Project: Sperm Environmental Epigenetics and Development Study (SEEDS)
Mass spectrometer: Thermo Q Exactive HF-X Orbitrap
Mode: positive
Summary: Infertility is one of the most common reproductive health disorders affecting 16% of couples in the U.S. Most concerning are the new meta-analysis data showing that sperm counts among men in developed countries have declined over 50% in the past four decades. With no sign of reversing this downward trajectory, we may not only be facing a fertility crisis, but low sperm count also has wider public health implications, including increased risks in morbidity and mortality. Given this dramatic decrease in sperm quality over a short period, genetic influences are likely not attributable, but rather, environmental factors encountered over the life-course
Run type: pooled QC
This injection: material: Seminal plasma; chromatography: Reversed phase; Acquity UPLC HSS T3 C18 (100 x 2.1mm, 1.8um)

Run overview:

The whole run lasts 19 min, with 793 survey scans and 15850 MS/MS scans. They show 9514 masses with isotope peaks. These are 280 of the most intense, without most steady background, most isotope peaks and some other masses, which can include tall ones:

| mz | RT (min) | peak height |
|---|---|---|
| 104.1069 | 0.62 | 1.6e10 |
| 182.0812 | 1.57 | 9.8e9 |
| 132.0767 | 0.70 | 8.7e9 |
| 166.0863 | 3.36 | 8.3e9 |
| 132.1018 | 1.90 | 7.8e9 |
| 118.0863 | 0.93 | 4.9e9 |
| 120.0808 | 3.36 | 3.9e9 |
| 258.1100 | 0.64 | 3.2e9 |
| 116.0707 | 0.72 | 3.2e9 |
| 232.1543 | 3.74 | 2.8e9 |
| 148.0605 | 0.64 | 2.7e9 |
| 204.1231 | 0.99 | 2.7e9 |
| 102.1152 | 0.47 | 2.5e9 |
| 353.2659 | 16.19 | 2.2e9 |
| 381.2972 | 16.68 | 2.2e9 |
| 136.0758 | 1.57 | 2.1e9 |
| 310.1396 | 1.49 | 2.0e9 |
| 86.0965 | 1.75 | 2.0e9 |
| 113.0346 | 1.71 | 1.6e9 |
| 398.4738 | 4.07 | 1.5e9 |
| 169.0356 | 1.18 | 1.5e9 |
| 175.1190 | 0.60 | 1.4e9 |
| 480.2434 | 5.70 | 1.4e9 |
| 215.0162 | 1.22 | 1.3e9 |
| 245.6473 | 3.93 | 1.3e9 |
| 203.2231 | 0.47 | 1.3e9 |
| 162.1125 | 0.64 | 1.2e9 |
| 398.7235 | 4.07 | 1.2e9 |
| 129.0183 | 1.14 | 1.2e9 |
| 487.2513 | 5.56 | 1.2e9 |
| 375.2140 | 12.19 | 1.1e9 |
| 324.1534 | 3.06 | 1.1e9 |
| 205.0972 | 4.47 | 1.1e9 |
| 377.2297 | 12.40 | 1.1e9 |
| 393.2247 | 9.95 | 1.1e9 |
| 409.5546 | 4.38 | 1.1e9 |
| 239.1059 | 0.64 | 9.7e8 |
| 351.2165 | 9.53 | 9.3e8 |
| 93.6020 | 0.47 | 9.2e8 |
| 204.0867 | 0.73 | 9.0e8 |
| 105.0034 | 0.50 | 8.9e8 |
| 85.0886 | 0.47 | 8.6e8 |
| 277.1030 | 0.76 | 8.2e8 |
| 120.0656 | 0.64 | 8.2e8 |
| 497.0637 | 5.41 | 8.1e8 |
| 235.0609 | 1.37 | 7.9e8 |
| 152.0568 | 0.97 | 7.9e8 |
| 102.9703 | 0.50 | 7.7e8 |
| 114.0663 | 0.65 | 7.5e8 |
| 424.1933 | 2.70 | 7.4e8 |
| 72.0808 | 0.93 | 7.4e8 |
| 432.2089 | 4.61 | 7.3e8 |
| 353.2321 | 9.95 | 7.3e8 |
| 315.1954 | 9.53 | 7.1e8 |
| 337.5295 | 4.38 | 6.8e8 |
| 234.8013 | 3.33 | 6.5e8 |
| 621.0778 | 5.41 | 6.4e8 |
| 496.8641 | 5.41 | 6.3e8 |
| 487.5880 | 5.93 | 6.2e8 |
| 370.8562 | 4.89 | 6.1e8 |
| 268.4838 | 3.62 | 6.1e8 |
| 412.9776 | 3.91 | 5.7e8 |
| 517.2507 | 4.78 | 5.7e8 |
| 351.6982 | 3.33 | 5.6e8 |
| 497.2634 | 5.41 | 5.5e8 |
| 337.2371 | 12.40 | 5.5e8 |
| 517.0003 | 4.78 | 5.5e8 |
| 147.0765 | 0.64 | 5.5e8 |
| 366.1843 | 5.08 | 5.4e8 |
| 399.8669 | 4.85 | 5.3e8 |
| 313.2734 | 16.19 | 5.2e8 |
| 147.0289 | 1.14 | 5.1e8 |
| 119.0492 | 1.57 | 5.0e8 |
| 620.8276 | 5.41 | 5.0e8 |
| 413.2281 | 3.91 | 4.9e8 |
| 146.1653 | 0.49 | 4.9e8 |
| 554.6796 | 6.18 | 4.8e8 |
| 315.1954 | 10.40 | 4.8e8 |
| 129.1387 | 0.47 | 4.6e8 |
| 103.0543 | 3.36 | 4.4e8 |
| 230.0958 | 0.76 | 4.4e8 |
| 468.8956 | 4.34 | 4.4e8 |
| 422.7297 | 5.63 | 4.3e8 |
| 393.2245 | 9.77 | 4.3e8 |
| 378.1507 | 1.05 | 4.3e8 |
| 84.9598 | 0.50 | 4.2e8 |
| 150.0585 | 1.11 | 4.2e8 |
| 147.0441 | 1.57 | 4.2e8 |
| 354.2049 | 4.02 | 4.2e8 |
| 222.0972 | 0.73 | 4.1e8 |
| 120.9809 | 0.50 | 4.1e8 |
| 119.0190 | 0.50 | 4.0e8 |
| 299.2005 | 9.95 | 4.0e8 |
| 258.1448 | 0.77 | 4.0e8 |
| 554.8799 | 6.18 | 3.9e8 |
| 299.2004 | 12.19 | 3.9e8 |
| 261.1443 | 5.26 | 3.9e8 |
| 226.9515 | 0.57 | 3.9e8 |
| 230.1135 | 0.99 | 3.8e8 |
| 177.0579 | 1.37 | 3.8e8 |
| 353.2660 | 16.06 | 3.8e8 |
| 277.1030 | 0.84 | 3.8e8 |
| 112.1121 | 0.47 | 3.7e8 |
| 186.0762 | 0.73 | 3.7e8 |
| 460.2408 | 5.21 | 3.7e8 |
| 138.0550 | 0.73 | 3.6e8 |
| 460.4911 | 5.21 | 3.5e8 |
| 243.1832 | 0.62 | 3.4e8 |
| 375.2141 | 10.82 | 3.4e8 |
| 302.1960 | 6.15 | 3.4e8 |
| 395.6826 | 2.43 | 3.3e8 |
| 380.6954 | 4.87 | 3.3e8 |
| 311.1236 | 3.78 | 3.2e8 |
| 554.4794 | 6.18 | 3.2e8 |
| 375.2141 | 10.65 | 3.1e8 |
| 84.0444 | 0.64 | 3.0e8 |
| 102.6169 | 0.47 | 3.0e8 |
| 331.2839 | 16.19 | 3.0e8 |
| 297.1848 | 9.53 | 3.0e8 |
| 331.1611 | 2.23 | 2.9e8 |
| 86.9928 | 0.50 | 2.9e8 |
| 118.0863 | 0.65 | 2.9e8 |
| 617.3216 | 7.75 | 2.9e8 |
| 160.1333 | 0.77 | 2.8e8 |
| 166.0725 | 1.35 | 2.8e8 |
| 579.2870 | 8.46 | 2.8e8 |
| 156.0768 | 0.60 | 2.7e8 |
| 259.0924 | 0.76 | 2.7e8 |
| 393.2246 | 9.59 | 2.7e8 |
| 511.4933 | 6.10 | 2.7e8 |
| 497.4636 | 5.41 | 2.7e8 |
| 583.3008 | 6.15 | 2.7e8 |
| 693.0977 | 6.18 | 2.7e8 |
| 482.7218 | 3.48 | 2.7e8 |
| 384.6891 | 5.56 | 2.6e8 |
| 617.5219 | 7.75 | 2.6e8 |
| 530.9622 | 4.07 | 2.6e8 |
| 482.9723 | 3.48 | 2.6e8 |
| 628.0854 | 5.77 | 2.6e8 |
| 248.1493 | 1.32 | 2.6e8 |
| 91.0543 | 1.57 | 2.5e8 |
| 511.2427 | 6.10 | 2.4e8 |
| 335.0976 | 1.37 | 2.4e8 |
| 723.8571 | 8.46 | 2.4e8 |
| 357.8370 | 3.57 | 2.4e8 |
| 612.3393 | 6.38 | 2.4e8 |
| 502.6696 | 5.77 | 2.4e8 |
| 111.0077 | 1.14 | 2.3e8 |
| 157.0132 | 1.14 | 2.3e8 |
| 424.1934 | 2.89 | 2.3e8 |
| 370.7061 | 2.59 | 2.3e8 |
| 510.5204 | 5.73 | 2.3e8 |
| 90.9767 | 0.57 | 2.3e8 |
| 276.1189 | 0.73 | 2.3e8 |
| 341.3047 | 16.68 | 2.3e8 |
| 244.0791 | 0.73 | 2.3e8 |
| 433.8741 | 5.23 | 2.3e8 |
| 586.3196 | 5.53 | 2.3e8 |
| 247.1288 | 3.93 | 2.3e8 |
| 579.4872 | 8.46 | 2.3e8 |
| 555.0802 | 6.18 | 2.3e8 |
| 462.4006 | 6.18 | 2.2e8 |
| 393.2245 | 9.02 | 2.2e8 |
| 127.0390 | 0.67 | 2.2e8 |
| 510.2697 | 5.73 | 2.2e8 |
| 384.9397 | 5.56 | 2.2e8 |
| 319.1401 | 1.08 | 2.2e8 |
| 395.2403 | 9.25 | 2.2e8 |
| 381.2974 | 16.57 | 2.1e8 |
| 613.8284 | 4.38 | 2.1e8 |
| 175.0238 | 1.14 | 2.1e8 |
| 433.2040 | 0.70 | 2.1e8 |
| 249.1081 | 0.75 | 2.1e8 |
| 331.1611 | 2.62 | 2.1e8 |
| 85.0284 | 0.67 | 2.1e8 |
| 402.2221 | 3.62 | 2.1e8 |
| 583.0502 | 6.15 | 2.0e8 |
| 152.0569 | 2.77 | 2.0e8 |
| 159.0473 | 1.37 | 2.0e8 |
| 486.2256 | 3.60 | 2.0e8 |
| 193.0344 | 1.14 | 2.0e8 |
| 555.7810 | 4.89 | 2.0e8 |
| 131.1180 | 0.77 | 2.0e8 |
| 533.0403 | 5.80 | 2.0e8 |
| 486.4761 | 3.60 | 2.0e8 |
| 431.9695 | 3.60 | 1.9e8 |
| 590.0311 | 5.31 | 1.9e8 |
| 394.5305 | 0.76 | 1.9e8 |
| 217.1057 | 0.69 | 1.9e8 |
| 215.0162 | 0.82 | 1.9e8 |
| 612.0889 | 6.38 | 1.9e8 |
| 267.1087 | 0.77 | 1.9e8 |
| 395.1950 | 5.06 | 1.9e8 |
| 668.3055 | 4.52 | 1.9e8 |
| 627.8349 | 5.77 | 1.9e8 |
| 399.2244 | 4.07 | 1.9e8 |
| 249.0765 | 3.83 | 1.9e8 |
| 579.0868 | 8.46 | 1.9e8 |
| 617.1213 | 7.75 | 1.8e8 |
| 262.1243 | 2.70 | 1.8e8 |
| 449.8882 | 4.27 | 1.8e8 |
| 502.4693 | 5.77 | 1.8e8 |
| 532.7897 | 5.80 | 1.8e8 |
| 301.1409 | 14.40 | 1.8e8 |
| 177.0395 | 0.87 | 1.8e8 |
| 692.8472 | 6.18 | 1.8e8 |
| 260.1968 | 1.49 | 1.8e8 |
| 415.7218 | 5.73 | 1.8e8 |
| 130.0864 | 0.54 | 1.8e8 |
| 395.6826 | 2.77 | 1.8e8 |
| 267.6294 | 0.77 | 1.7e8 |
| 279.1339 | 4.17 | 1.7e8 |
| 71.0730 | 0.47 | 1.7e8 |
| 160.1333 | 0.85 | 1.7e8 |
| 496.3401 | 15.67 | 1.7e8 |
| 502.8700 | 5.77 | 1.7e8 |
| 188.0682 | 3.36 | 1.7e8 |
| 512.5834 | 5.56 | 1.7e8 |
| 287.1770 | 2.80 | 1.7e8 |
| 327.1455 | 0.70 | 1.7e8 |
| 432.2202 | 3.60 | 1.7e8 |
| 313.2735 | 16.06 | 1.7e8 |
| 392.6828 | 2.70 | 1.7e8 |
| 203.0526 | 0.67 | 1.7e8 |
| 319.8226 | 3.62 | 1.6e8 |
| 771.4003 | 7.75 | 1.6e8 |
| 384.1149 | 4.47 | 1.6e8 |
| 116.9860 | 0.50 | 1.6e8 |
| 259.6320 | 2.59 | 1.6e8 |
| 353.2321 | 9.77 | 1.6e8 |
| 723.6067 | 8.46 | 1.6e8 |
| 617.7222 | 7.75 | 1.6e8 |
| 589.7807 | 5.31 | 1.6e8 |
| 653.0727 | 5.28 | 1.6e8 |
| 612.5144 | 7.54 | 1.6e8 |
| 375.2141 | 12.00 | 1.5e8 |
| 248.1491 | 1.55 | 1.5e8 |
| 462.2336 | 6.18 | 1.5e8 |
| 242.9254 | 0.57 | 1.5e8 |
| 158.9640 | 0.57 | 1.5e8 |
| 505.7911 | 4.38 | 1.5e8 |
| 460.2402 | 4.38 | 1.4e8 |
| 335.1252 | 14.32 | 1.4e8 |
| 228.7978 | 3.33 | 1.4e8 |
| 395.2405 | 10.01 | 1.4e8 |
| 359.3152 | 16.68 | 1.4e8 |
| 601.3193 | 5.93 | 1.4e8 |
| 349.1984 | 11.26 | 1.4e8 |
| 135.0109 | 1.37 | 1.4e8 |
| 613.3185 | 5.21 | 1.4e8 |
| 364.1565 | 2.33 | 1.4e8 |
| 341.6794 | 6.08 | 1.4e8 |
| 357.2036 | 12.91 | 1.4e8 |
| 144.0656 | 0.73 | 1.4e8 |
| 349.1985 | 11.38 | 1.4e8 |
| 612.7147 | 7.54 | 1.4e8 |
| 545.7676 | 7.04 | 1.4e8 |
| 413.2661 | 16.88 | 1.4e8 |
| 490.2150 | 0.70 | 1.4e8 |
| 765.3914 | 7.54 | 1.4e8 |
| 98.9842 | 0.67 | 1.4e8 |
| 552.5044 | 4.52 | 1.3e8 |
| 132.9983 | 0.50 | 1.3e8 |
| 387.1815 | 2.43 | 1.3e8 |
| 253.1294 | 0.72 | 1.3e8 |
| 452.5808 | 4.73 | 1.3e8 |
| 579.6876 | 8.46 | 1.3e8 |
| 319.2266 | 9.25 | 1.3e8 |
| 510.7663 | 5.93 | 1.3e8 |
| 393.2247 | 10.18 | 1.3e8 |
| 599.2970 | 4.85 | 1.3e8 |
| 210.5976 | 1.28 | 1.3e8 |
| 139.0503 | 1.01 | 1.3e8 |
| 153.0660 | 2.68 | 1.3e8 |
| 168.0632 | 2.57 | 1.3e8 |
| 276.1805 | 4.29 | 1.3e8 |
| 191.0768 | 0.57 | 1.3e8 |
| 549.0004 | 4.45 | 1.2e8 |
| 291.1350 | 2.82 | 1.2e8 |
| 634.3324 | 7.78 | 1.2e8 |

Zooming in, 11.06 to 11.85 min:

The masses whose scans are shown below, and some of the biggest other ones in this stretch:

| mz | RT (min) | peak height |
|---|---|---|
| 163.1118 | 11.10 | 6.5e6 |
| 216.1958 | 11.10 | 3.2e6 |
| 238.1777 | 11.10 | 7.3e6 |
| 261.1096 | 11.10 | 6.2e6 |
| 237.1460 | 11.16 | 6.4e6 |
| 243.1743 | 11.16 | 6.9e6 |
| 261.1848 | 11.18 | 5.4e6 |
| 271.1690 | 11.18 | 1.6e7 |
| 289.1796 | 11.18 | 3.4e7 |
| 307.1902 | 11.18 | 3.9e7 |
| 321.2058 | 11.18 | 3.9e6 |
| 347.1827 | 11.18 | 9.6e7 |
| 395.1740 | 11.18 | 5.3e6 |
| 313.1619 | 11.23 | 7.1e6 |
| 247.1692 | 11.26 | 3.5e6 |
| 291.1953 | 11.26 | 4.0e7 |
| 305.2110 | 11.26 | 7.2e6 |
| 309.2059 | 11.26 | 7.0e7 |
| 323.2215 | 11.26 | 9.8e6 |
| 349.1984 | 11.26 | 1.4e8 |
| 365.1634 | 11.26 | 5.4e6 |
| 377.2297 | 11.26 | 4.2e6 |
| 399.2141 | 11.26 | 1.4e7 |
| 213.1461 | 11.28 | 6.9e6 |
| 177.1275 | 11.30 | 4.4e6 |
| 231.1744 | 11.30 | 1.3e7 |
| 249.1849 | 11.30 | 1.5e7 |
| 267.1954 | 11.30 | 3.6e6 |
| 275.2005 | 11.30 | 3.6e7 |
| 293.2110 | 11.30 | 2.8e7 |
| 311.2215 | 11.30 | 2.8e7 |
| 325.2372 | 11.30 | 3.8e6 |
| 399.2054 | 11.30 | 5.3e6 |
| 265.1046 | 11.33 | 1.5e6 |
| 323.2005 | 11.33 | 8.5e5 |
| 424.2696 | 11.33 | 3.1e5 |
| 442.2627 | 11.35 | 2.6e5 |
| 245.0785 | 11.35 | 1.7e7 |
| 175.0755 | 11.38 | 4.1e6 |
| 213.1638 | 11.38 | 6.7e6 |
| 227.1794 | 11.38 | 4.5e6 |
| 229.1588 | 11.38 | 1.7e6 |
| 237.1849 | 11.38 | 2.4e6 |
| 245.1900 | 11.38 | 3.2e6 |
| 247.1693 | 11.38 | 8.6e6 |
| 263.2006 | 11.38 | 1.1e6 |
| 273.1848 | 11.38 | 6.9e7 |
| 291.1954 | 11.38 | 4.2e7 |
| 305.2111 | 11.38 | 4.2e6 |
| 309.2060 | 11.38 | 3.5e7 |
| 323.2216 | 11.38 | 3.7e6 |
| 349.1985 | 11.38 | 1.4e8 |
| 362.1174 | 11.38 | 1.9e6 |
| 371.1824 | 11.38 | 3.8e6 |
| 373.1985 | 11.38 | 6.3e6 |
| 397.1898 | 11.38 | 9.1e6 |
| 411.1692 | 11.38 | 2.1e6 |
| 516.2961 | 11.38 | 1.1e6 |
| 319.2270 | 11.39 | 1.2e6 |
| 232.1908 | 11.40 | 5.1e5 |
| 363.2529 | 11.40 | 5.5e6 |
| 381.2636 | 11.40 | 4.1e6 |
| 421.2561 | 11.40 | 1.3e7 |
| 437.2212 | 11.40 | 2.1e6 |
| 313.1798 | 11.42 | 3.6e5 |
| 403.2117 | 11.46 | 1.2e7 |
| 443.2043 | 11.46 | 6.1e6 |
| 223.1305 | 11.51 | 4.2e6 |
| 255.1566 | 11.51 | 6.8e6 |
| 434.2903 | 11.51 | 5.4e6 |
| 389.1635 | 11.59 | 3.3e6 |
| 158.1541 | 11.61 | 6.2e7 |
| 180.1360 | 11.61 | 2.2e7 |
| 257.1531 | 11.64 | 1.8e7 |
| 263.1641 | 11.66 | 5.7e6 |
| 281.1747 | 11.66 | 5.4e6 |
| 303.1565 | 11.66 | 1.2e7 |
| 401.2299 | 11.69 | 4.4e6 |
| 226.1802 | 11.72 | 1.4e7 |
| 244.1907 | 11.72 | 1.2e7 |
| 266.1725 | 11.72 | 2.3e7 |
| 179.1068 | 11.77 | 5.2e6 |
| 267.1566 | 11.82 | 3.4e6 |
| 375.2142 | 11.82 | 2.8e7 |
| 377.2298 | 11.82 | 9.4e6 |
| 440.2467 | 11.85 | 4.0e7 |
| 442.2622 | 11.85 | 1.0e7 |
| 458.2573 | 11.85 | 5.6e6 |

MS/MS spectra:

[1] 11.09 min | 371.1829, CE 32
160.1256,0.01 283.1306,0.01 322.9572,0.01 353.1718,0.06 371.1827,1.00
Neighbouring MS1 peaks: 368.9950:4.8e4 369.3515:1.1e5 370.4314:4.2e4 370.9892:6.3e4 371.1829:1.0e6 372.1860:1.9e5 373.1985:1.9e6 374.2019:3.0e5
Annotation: C20H28NaO5+; most likely C20H28O5 as [M+Na]+. No structure assigned.
Ranked candidates for C20H28O5 [M+Na]+:
- 7% Isocohumulone, CC(C)=CCC(=O)C1(O)C(O)=C(C(=O)C(C)C)C(=O)C1CC=C(C)C
- 3% Elisapterosin A, CC1CC2C3C(C)(C)OC4(O)C(=O)C5(O)C(C)CCC1C25C(=O)C34C
- 90% something else
Peaks:
- 371.1827 precursor
- 353.1718 C20H26NaO4+ (H2O lost)
- 283.1306 C16H20NaO3+ (C4H8O2 lost)
- 160.1256 C12H16+•

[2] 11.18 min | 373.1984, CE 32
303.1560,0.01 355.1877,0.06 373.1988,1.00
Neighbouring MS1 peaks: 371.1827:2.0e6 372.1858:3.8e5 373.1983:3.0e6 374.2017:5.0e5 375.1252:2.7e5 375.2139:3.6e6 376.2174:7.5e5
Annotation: C20H30NaO5+; most likely C20H30O5 as [M+Na]+. No structure assigned.
Ranked candidates for C20H30O5 [M+Na]+:
- 15% C=CC1(C)CC(=O)C2(O)C(C)(O1)C(O)C=C1C(C)(C)CCC(O)C12C
- 12% CC(C)=CCC1C(=O)C(C(=O)C(C)C)C(=O)C1(O)C(=O)CCC(C)C
- 73% something else
Peaks:
- 373.1988 precursor
- 355.1877 C20H28NaO4+ (H2O lost)
- 303.1560 C16H24NaO4+ (C4H6O lost)

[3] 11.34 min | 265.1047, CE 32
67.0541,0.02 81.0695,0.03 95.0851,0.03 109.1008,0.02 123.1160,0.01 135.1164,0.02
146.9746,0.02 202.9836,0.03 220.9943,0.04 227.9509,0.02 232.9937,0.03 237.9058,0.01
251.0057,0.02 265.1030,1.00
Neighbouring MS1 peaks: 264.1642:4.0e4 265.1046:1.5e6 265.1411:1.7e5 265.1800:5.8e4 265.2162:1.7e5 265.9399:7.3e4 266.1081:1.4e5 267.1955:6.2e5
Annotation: Low-mass fragments fit 135.1164 C10H15+, 109.1008 C8H13+, 95.0851 C7H11+, 81.0695 C6H9+, 67.0541 C5H7+.

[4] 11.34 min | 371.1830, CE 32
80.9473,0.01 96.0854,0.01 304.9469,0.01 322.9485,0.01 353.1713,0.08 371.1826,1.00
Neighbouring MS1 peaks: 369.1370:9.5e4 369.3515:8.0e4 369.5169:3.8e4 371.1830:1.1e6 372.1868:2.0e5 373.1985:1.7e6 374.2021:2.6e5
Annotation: Ion formula probably C20H28NaO5+.

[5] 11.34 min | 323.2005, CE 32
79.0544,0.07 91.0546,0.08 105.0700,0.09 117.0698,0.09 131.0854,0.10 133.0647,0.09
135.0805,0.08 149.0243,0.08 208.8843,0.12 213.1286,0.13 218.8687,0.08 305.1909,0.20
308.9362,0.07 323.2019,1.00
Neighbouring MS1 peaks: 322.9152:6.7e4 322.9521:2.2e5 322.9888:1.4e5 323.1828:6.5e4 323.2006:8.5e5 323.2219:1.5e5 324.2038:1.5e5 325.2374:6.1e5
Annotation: The ion is C22H27O2+.
Peaks:
- 323.2019 precursor
- 305.1909 C22H25O+ (H2O lost)
- 135.0805 C9H11O+
- 133.0647 C9H9O+
- 131.0854 C10H11+
- 117.0698 C9H9+
- 105.0700 C8H9+
- 91.0546 C7H7+
- 79.0544 C6H7+

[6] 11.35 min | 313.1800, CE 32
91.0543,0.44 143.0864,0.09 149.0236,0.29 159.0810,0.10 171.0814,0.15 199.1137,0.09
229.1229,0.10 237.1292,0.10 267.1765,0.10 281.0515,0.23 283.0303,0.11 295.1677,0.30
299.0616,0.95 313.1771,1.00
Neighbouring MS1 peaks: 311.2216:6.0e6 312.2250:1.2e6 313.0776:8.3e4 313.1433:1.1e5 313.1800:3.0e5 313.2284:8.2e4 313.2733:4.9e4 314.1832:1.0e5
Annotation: Low-mass fragments fit 91.0543 C7H7+. Possible markers: 91.0543 (benzyl or tropylium). The spectrum may be mixed.

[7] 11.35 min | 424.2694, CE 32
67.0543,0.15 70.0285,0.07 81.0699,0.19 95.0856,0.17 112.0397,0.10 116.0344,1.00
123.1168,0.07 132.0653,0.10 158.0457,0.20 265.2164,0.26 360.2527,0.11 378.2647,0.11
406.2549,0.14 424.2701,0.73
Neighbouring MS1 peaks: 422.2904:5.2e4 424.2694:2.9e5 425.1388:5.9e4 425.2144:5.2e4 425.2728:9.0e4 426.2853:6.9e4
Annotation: The ion is C23H38NO6+.
Peaks:
- 424.2701 precursor
- 378.2647 C22H36NO4+ (CH2O2 lost)
- 360.2527 C22H34NO3+ (CH2O2 + H2O lost)
- 265.2164 C17H29O2+
- 158.0457 C6H8NO4+
- 132.0653 C5H10NO3+
- 123.1168 C9H15+
- 116.0344 C4H6NO3+
- 112.0397 C5H6NO2+
- 95.0856 C7H11+
- 81.0699 C6H9+
- 70.0285 C3H4NO+
- 67.0543 C5H7+

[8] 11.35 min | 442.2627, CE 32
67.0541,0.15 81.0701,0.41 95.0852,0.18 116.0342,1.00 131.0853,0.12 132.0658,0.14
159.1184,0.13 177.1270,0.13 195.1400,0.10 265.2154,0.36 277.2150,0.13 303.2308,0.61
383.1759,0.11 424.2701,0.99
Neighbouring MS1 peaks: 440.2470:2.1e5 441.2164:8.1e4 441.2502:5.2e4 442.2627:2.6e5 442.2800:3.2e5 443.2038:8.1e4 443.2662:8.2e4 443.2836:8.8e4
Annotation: The ion is C23H40NO5S+. A better scan would help confirm this. The spectrum may be mixed.

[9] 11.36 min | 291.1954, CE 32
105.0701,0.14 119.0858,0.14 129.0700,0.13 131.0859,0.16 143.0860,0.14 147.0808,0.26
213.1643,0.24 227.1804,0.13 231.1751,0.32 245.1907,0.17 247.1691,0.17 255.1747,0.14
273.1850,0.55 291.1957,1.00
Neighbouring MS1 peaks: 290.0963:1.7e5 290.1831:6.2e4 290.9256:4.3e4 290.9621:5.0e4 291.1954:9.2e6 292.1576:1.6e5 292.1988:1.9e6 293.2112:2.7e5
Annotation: The ion is C18H27O3+.
Peaks:
- 291.1957 precursor
- 273.1850 C18H25O2+ (H2O lost)
- 255.1747 C18H23O+ (2 H2O lost)
- 247.1691 C16H23O2+ (C2H4O lost)
- 245.1907 C17H25O+ (CH2O2 lost)
- 231.1751 C16H23O+ (C2H4O2 lost)
- 227.1804 C17H23+ (CH2O2 + H2O lost)
- 213.1643 C16H21+ (C2H6O3 lost)
- 147.0808 C10H11O+
- 143.0860 C11H11+
- 131.0859 C10H11+
- 129.0700 C10H9+
- 119.0858 C9H11+
- 105.0701 C8H9+

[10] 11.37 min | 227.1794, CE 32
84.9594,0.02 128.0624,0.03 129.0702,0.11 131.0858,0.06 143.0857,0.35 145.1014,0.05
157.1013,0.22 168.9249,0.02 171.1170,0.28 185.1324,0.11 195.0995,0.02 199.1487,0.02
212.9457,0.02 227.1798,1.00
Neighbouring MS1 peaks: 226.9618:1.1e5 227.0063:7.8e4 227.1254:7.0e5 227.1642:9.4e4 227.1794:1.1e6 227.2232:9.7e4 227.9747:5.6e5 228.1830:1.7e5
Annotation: The ion is C17H23+.
Ranked candidates for C17H24O [M+H-H2O]+:
- 12% 1,1,4a,6-tetramethyl-3,4,9,9a-tetrahydro-2H-fluoren-9-ol, Cc1ccc2c(c1)C1(C)CCCC(C)(C)C1C2O
- 4% 1,4a,7-trimethyl-2,3,4,9,10,10a-hexahydrophenanthren-1-ol, Cc1ccc2c(c1)CCC1C(C)(O)CCCC21C
- 4% 1,4a,6-trimethyl-2,3,4,9,10,10a-hexahydrophenanthren-1-ol, Cc1ccc2c(c1)C1(C)CCCC(C)(O)C1CC2
- 3% Cc1ccc2c(c1)CCC(C)(O)CCC1(C)CC21
- 3% 1,1,4a,9-tetramethyl-2,3,4,9a-tetrahydrofluoren-9-ol, CC1(C)CCCC2(C)c3ccccc3C(C)(O)C12
- 74% something else
Peaks:
- 227.1798 precursor
- 199.1487 C15H19+ (C2H4 lost)
- 185.1324 C14H17+ (C3H6 lost)
- 171.1170 C13H15+ (C4H8 lost)
- 157.1013 C12H13+ (C5H10 lost)
- 145.1014 C11H13+ (C6H10 lost)
- 143.0857 C11H11+ (C6H12 lost)
- 131.0858 C10H11+ (C7H12 lost)
- 129.0702 C10H9+ (C7H14 lost)

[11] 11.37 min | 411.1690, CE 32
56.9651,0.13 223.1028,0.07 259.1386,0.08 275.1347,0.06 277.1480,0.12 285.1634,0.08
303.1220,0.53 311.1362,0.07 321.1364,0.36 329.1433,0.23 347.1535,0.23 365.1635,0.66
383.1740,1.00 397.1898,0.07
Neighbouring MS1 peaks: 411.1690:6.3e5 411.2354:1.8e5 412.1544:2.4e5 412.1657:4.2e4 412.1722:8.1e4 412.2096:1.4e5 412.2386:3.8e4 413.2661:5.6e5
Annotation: Mass differences fit CO to 383.1740, CH2O2 to 365.1635, CH2O2 + H2O to 347.1535. Candidate ion formulas, none certain: C18H27N4O5S+ 0.09.

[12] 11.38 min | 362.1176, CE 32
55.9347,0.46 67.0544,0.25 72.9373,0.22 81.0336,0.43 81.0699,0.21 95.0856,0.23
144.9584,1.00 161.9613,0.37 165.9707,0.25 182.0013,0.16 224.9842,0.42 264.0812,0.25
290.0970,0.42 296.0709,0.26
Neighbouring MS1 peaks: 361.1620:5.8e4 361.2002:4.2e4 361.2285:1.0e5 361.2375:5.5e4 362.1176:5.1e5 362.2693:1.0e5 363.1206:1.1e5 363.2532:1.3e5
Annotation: Reads as iron adduct ion (FeC18H26O4+).

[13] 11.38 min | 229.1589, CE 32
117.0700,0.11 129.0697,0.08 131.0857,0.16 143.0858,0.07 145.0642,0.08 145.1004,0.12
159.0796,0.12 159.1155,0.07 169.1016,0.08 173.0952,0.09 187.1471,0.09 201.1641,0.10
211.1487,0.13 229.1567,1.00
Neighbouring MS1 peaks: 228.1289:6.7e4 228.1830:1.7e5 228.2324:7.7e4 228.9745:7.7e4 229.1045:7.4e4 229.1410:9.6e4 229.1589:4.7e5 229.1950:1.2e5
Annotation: Mass differences fit H2O to 211.1487, CO to 201.1641, C4H8 to 173.0952. Low-mass fragments fit 169.1016 C13H13+, 143.0858 C11H11+, 131.0857 C10H11+, 129.0697 C10H9+, 117.0700 C9H9+. The spectrum may be mixed.

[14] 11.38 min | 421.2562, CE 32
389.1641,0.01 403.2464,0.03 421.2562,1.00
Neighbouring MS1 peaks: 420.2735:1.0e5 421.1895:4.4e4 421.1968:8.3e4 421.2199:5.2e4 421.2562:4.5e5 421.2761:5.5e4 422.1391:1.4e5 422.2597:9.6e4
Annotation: C22H38NaO6+; most likely C22H38O6 as [M+Na]+. No structure assigned.
Peaks:
- 421.2562 precursor
- 403.2464 C22H36NaO5+ (H2O lost)

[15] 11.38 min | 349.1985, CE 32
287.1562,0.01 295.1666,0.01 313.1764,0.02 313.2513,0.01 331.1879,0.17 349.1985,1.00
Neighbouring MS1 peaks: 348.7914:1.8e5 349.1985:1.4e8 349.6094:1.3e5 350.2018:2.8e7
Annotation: Ion formula probably C18H30NaO5+.
Peaks:
- 349.1985 precursor
- 331.1879 C18H28NaO4+ (H2O lost)

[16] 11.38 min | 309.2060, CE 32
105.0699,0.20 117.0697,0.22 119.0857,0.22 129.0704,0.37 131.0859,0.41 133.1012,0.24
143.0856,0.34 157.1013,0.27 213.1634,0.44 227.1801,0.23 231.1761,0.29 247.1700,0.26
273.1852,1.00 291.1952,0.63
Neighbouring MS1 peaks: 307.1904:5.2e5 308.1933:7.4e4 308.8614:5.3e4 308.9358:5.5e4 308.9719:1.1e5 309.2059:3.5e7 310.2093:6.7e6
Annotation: [M+H-H2O]+ of C18H30O5, probably 2,3-dinor-15-F2t-IsoP, CCCCCC(O)C=CC1C(O)CC(O)C1CC=CCC(=O)O.
Ranked candidates for C18H30O5 [M+H-H2O]+:
- 76% 2,3-dinor-15-F2t-IsoP, CCCCCC(O)C=CC1C(O)CC(O)C1CC=CCC(=O)O
- 24% something else
Peaks:
- 291.1952 C18H27O3+ (H2O lost)
- 273.1852 C18H25O2+ (2 H2O lost)
- 247.1700 C16H23O2+ (C2H6O2 lost)
- 227.1801 C17H23+
- 213.1634 C16H21+
- 157.1013 C12H13+
- 143.0856 C11H11+
- 133.1012 C10H13+
- 131.0859 C10H11+
- 129.0704 C10H9+
- 119.0857 C9H11+
- 117.0697 C9H9+
- 105.0699 C8H9+

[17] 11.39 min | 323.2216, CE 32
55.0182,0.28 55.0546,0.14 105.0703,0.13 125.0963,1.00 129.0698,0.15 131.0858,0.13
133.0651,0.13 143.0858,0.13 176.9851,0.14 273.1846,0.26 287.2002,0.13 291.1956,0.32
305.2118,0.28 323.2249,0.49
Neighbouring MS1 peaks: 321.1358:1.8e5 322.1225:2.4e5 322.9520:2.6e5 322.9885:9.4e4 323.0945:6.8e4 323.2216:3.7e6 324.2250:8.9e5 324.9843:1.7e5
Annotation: The ion is C19H31O4+.
Peaks:
- 323.2249 precursor
- 305.2118 C19H29O3+ (H2O lost)
- 291.1956 C18H27O3+ (CH4O lost)
- 287.2002 C19H27O2+ (2 H2O lost)
- 273.1846 C18H25O2+
- 143.0858 C11H11+
- 133.0651 C9H9O+
- 131.0858 C10H11+
- 129.0698 C10H9+
- 125.0963 C8H13O+
- 105.0703 C8H9+
- 55.0546 C4H7+
- 55.0182 C3H3O+

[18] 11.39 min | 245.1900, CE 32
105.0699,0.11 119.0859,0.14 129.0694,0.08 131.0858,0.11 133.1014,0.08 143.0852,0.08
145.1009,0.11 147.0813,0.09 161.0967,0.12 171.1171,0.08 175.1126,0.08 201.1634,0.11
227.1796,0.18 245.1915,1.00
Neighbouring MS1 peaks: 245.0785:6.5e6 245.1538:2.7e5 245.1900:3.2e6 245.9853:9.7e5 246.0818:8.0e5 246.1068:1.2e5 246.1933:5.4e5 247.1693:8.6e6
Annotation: Comes out with scan 9, whose fragments include this mass, so it may be a piece broken off in the ion source. Going by this scan only: The ion is C17H25O+.
Peaks:
- 245.1915 precursor
- 227.1796 C17H23+ (H2O lost)
- 201.1634 C15H21+ (C2H4O lost)
- 175.1126 C12H15O+ (C5H10 lost)
- 171.1171 C13H15+ (C4H10O lost)
- 161.0967 C11H13O+ (C6H12 lost)
- 147.0813 C10H11O+ (C7H14 lost)
- 145.1009 C11H13+
- 143.0852 C11H11+
- 133.1014 C10H13+
- 131.0858 C10H11+
- 129.0694 C10H9+
- 119.0859 C9H11+
- 105.0699 C8H9+

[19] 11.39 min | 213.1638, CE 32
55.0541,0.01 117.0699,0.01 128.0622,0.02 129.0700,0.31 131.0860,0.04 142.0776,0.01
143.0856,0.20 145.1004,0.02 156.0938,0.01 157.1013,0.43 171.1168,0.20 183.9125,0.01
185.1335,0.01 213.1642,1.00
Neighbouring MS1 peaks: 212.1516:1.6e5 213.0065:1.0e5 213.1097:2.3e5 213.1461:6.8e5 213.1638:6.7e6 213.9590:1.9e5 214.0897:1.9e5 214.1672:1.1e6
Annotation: Appears at about the same time as scan 16, whose fragments include this mass, so it may be a piece broken off in the ion source. From this scan alone: The ion is C16H21+. A better scan would help confirm this.
Peaks:
- 213.1642 precursor
- 171.1168 C13H15+ (C3H6 lost)
- 157.1013 C12H13+ (C4H8 lost)
- 143.0856 C11H11+ (C5H10 lost)
- 131.0860 C10H11+ (C6H10 lost)
- 129.0700 C10H9+ (C6H12 lost)

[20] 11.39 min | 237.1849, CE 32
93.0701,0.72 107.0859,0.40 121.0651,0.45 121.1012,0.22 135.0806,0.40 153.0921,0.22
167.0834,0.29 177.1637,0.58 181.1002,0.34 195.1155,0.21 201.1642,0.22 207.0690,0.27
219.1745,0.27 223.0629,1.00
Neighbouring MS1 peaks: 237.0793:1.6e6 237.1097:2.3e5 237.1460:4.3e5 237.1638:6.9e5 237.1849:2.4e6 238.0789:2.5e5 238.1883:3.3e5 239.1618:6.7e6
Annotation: C15H25O2+; most likely C15H24O2 as [M+H]+. No structure assigned. The spectrum may be mixed.
Peaks:
- 219.1745 C15H23O+ (H2O lost)
- 201.1642 C15H21+ (2 H2O lost)
- 177.1637 C13H21+ (C2H4O2 lost)
- 153.0921 C9H13O2+ (C6H12 lost)
- 135.0806 C9H11O+
- 121.1012 C9H13+
- 121.0651 C8H9O+
- 107.0859 C8H11+
- 93.0701 C7H9+

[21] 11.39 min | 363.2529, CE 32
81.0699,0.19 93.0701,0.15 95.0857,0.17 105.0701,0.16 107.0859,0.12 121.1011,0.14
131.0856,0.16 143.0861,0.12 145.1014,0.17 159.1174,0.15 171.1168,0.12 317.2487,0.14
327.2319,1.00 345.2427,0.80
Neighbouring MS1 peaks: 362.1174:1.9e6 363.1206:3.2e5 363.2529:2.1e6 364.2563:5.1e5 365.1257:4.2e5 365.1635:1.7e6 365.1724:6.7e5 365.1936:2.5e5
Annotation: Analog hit: Prostaglandin A1 | CCCCCC(O)C=CC1C=CC(=O)C1CCCCCCC(=O)O | [M+H-H2O]+ | delta +44.0262 | +C2H4O. (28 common, 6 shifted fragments) Ion formula C22H35O4+. Treat the relationship as a lead only.
Peaks:
- 345.2427 C22H33O3+ (H2O lost)
- 327.2319 C22H31O2+ (2 H2O lost)
- 317.2487 C21H33O2+ (CH2O2 lost)
- 171.1168 C13H15+
- 159.1174 C12H15+
- 145.1014 C11H13+
- 143.0861 C11H11+
- 131.0856 C10H11+
- 107.0859 C8H11+
- 105.0701 C8H9+
- 95.0857 C7H11+
- 93.0701 C7H9+
- 81.0699 C6H9+

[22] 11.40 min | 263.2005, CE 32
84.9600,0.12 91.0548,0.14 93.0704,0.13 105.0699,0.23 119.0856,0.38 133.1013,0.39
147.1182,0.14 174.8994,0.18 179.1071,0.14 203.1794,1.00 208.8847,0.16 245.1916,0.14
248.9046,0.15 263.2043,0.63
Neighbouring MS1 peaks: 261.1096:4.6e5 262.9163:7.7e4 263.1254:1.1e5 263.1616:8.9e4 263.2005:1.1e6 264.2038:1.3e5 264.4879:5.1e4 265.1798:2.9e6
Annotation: Mass differences fit C2H4O2 to 203.1794. Candidate ion formulas, none certain: C17H27O2+ 0.92. Assuming C17H27O2+: assigned product ions: 203.1794 C15H23+, 179.1071 C11H15O2+, 133.1013 C10H13+, 119.0856 C9H11+, 105.0699 C8H9+, 93.0704 C7H9+, 91.0548 C7H7+.

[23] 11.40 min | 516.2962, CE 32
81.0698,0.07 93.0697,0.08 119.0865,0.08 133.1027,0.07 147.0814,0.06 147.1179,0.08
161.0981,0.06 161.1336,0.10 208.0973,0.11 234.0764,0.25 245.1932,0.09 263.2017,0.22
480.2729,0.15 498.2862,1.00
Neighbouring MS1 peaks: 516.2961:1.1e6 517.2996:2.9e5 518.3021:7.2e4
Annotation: The ion is C29H42NO7+.
Peaks:
- 498.2862 C29H40NO6+ (H2O lost)
- 263.2017 C17H27O2+
- 234.0764 C12H12NO4+
- 208.0973 C11H14NO3+
- 161.1336 C12H17+
- 147.1179 C11H15+
- 147.0814 C10H11O+
- 119.0865 C9H11+
- 93.0697 C7H9+
- 81.0698 C6H9+

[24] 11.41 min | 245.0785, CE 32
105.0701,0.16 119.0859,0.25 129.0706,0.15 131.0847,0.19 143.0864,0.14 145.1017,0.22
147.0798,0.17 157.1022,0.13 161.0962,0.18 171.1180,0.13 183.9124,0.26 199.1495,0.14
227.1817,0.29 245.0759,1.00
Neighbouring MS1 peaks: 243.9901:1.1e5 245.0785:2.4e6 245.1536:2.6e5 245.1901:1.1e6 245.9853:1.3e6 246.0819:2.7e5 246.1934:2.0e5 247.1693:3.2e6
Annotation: Low-mass fragments fit 145.1017 C11H13+, 119.0859 C9H11+, 105.0701 C8H9+.

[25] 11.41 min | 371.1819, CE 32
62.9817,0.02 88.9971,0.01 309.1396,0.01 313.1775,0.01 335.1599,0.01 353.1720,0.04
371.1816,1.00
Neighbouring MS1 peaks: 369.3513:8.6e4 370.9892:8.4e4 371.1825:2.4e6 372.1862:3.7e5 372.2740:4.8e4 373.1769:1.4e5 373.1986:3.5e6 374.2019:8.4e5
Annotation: Ion formula probably C20H28NaO5+. A better scan would help confirm this.
Peaks:
- 371.1816 precursor
- 353.1720 C20H26NaO4+ (H2O lost)
- 313.1775 C18H26NaO3+ (C2H2O2 lost)

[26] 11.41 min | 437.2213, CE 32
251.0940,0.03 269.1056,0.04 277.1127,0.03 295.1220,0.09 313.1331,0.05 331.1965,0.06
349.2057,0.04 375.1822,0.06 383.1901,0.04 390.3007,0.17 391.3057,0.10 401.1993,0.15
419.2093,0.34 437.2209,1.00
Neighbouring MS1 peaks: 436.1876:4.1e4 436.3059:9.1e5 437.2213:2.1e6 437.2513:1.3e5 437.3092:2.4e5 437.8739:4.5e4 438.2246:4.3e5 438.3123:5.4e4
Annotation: Mass differences fit 2 H2O to 401.1993, 3 H2O to 383.1901.

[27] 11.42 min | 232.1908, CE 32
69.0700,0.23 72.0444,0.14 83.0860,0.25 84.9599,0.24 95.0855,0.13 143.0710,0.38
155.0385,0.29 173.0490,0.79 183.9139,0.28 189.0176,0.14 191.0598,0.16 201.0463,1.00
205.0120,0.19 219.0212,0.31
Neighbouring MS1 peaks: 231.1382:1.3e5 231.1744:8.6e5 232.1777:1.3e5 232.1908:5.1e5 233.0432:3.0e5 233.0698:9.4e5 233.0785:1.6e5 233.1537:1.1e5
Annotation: The ion is C12H26NO3+. This ion alone may not settle the call. Much of the strong signal is not assigned to this ion.

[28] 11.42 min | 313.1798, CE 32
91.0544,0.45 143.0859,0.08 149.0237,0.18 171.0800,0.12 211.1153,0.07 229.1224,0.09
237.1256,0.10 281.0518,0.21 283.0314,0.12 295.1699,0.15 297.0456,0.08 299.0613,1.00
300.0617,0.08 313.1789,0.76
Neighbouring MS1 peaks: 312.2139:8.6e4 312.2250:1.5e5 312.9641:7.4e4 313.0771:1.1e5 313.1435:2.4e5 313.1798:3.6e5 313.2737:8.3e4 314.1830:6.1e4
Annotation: Low-mass fragments fit 143.0859 C11H11+, 91.0544 C7H7+. Possible markers: 91.0544 (benzyl or tropylium). The spectrum may be mixed.

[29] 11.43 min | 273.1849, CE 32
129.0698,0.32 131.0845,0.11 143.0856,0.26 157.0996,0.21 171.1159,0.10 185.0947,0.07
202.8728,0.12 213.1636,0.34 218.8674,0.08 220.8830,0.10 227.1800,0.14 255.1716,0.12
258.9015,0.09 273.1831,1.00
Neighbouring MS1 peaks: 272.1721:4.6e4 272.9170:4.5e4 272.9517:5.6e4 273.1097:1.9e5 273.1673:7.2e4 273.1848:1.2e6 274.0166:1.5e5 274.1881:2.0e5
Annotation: Appears at about the same time as scan 16, which has this ion among its fragments, so it may be a piece broken off in the ion source. Going by this scan only: Mass differences fit CH2O2 to 227.1800, C2H4O2 to 213.1636. Low-mass fragments fit 143.0856 C11H11+, 129.0698 C10H9+.

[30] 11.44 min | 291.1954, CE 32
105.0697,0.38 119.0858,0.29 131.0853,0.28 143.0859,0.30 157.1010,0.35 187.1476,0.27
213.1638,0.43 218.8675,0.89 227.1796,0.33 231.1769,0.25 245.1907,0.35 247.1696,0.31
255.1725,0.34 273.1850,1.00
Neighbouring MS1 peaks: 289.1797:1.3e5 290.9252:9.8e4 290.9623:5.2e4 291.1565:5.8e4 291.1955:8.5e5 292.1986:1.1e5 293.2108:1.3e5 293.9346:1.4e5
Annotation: Appears at about the same time as scan 16, and the two masses fit one molecule, C18H30O5, as [M+H-H2O]+ there and [M+H-2H2O]+ here. From this scan alone: Mass differences fit H2O to 273.1850, CH2O2 to 245.1907, CH2O2 + H2O to 227.1796. Low-mass fragments fit 157.1010 C12H13+, 143.0859 C11H11+, 131.0853 C10H11+, 119.0858 C9H11+, 105.0697 C8H9+.

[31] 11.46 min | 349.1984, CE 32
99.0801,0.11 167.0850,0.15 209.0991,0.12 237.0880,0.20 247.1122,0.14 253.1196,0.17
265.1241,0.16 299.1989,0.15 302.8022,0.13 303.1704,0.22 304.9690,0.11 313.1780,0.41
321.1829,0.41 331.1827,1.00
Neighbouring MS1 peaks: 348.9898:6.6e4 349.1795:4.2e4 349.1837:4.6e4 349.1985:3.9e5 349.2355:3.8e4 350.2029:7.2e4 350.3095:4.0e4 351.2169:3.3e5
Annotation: Mass differences fit 2 H2O to 313.1780. Low-mass fragments fit 99.0801 C6H11O+.

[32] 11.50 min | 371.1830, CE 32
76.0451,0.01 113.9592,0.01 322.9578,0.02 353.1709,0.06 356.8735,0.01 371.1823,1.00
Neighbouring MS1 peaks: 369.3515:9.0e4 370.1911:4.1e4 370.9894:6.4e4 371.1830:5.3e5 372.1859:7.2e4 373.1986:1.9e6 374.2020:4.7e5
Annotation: Ion formula probably C20H28NaO5+. A better scan would help confirm this.

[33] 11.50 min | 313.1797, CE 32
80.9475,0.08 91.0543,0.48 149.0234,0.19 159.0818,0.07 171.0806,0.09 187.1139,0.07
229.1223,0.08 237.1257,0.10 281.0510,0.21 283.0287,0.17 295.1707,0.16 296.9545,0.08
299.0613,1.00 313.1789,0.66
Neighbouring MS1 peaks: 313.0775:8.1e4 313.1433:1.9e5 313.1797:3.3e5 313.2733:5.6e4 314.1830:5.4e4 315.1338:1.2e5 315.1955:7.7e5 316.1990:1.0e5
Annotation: Low-mass fragments fit 91.0543 C7H7+. Possible markers: 91.0543 (benzyl or tropylium).

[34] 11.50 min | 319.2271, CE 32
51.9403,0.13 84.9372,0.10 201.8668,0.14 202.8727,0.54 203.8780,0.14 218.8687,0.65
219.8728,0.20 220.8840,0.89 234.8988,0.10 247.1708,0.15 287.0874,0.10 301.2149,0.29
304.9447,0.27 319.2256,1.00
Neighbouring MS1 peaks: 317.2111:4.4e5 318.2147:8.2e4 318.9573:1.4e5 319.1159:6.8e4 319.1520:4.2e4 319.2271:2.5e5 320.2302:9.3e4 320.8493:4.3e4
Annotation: The ion is C20H31O3+. A better scan would help confirm this. Much of the strong signal is not assigned to this ion.

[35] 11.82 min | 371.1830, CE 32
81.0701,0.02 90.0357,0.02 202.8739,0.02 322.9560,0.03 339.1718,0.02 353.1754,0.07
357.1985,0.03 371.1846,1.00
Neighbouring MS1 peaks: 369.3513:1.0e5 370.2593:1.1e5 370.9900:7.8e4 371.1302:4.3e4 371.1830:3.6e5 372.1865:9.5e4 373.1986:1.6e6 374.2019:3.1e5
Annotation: Ion formula probably C20H28NaO5+. A better scan would help confirm this.

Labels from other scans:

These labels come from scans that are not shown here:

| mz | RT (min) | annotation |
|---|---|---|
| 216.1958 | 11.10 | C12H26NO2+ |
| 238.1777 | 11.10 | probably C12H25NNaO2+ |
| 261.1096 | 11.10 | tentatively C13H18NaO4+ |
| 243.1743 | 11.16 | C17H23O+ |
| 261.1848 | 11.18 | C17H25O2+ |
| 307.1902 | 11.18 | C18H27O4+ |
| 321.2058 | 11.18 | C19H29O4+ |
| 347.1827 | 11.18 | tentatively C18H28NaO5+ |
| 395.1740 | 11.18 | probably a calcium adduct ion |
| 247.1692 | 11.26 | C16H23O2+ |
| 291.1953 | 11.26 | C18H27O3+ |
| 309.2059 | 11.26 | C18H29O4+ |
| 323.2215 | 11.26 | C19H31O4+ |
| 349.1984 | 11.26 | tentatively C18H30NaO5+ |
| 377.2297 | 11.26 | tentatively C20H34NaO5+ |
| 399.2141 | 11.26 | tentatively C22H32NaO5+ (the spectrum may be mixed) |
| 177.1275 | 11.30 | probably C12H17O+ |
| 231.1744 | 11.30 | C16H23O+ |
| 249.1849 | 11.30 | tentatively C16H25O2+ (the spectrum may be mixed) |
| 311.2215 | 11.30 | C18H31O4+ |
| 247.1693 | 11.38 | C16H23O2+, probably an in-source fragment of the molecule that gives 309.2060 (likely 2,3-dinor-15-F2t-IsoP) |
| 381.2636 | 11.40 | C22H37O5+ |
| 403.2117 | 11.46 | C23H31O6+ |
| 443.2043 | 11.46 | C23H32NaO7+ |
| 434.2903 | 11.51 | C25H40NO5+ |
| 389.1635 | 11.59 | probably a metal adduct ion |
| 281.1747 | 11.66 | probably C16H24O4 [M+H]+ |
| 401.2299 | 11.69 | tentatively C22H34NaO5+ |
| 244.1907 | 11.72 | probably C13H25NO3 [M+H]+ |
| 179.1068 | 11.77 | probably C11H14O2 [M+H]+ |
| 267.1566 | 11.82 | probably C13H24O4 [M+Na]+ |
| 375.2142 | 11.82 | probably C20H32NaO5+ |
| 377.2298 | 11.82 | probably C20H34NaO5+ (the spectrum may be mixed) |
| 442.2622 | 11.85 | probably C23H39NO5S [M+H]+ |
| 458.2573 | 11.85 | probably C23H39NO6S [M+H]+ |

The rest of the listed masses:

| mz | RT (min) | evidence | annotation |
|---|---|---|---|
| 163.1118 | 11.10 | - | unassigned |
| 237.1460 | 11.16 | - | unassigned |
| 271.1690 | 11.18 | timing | probably [M+H-2H2O]+ of the molecule that gives 307.1902 (C18H26O4) |
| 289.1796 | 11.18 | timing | probably [M+H-H2O]+ of the molecule that gives 307.1902 (C18H26O4) |
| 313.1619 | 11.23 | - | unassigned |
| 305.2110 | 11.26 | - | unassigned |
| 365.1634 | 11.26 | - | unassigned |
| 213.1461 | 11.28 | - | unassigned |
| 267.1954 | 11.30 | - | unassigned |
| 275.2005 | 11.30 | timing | probably [M+H-2H2O]+ of the molecule that gives 311.2215 (C18H30O4) |
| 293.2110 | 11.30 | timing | probably [M+H-H2O]+ of the molecule that gives 311.2215 (C18H30O4) |
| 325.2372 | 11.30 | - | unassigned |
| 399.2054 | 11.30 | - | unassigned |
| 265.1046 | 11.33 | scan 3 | unassigned |
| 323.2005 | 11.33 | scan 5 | C22H27O2+ |
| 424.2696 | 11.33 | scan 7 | C23H38NO6+ |
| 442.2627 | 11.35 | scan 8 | probably C23H40NO5S+ (the spectrum may be mixed) |
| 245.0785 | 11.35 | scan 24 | unassigned |
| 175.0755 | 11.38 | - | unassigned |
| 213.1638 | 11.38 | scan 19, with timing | C16H21+, probably an in-source fragment of the molecule that gives 309.2060 (likely 2,3-dinor-15-F2t-IsoP) |
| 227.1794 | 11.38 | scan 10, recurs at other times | C17H23+ (perhaps background, or a peak's tail) |
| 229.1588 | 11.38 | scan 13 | unassigned |
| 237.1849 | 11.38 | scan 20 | probably C15H24O2 [M+H]+ (the spectrum may be mixed) |
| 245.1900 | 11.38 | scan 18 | C17H25O+ |
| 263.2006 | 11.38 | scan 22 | unassigned |
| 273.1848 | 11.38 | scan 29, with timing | probably an in-source fragment of the molecule that gives 309.2060 (likely 2,3-dinor-15-F2t-IsoP) |
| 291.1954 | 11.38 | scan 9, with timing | probably [M+H-2H2O]+ of the molecule that gives 309.2060 (likely 2,3-dinor-15-F2t-IsoP) |
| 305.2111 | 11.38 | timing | probably an in-source fragment of the molecule that gives 323.2216 (C19H31O4+) |
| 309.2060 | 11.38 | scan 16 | likely 2,3-dinor-15-F2t-IsoP, C18H30O5 [M+H-H2O]+ |
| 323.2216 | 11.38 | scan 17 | C19H31O4+ |
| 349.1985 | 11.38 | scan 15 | tentatively C18H30NaO5+ |
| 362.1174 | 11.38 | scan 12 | probably an iron adduct ion |
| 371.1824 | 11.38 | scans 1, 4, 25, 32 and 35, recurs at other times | probably C20H28O5 [M+Na]+ (perhaps background, or a peak's tail) |
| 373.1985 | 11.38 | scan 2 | probably C20H30O5 [M+Na]+ |
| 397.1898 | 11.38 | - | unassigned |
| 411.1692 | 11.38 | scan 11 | unassigned |
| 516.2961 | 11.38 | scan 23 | C29H42NO7+ |
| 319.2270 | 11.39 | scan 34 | probably C20H31O3+ (the spectrum may be mixed) |
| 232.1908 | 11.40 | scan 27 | probably C12H26NO3+ (the spectrum may be mixed) |
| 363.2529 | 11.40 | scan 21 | C22H35O4+ |
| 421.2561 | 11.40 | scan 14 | probably C22H38O6 [M+Na]+ |
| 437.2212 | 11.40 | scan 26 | unassigned |
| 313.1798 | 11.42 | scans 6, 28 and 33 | unassigned |
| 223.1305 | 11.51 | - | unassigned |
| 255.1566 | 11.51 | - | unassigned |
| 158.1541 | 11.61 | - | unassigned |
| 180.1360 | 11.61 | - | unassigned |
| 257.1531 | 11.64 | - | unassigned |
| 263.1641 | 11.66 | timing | probably [M+H-H2O]+ of the molecule that gives 281.1747 (C16H24O4) |
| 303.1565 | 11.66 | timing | probably [M+Na]+ of the molecule that gives 281.1747 (C16H24O4) |
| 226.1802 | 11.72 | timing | probably [M+H-H2O]+ of the molecule that gives 244.1907 (C13H25NO3) |
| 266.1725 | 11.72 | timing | probably [M+Na]+ of the molecule that gives 244.1907 (C13H25NO3) |
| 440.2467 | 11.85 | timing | probably [M+H-H2O]+ of the molecule that gives 458.2573 (C23H39NO6S) |

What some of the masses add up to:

- At 11.18 min, 3 masses probably come from one molecule, C18H26O4: 307.1902 [M+H]+, 289.1796 [M+H-H2O]+ and 271.1690 [M+H-2H2O]+.
- At 11.30 min, 3 masses probably come from one molecule, C18H30O4: 311.2215 [M+H]+, 293.2110 [M+H-H2O]+ and 275.2005 [M+H-2H2O]+.
- At 11.38 min, 5 masses probably come from one molecule, likely 2,3-dinor-15-F2t-IsoP (C18H30O5): 309.2060 [M+H-H2O]+, 291.1954 [M+H-2H2O]+, 213.1638 fragment, 247.1693 fragment and 273.1848 fragment.
- At 11.66 min, 3 masses probably come from one molecule, C16H24O4: 281.1747 [M+H]+, 303.1565 [M+Na]+ and 263.1641 [M+H-H2O]+.
- At 11.72 min, 3 masses probably come from one molecule, C13H25NO3: 244.1907 [M+H]+, 266.1725 [M+Na]+ and 226.1802 [M+H-H2O]+.
- At 11.85 min, 2 masses probably come from one molecule, C23H39NO6S: 458.2573 [M+H]+ and 440.2467 [M+H-H2O]+.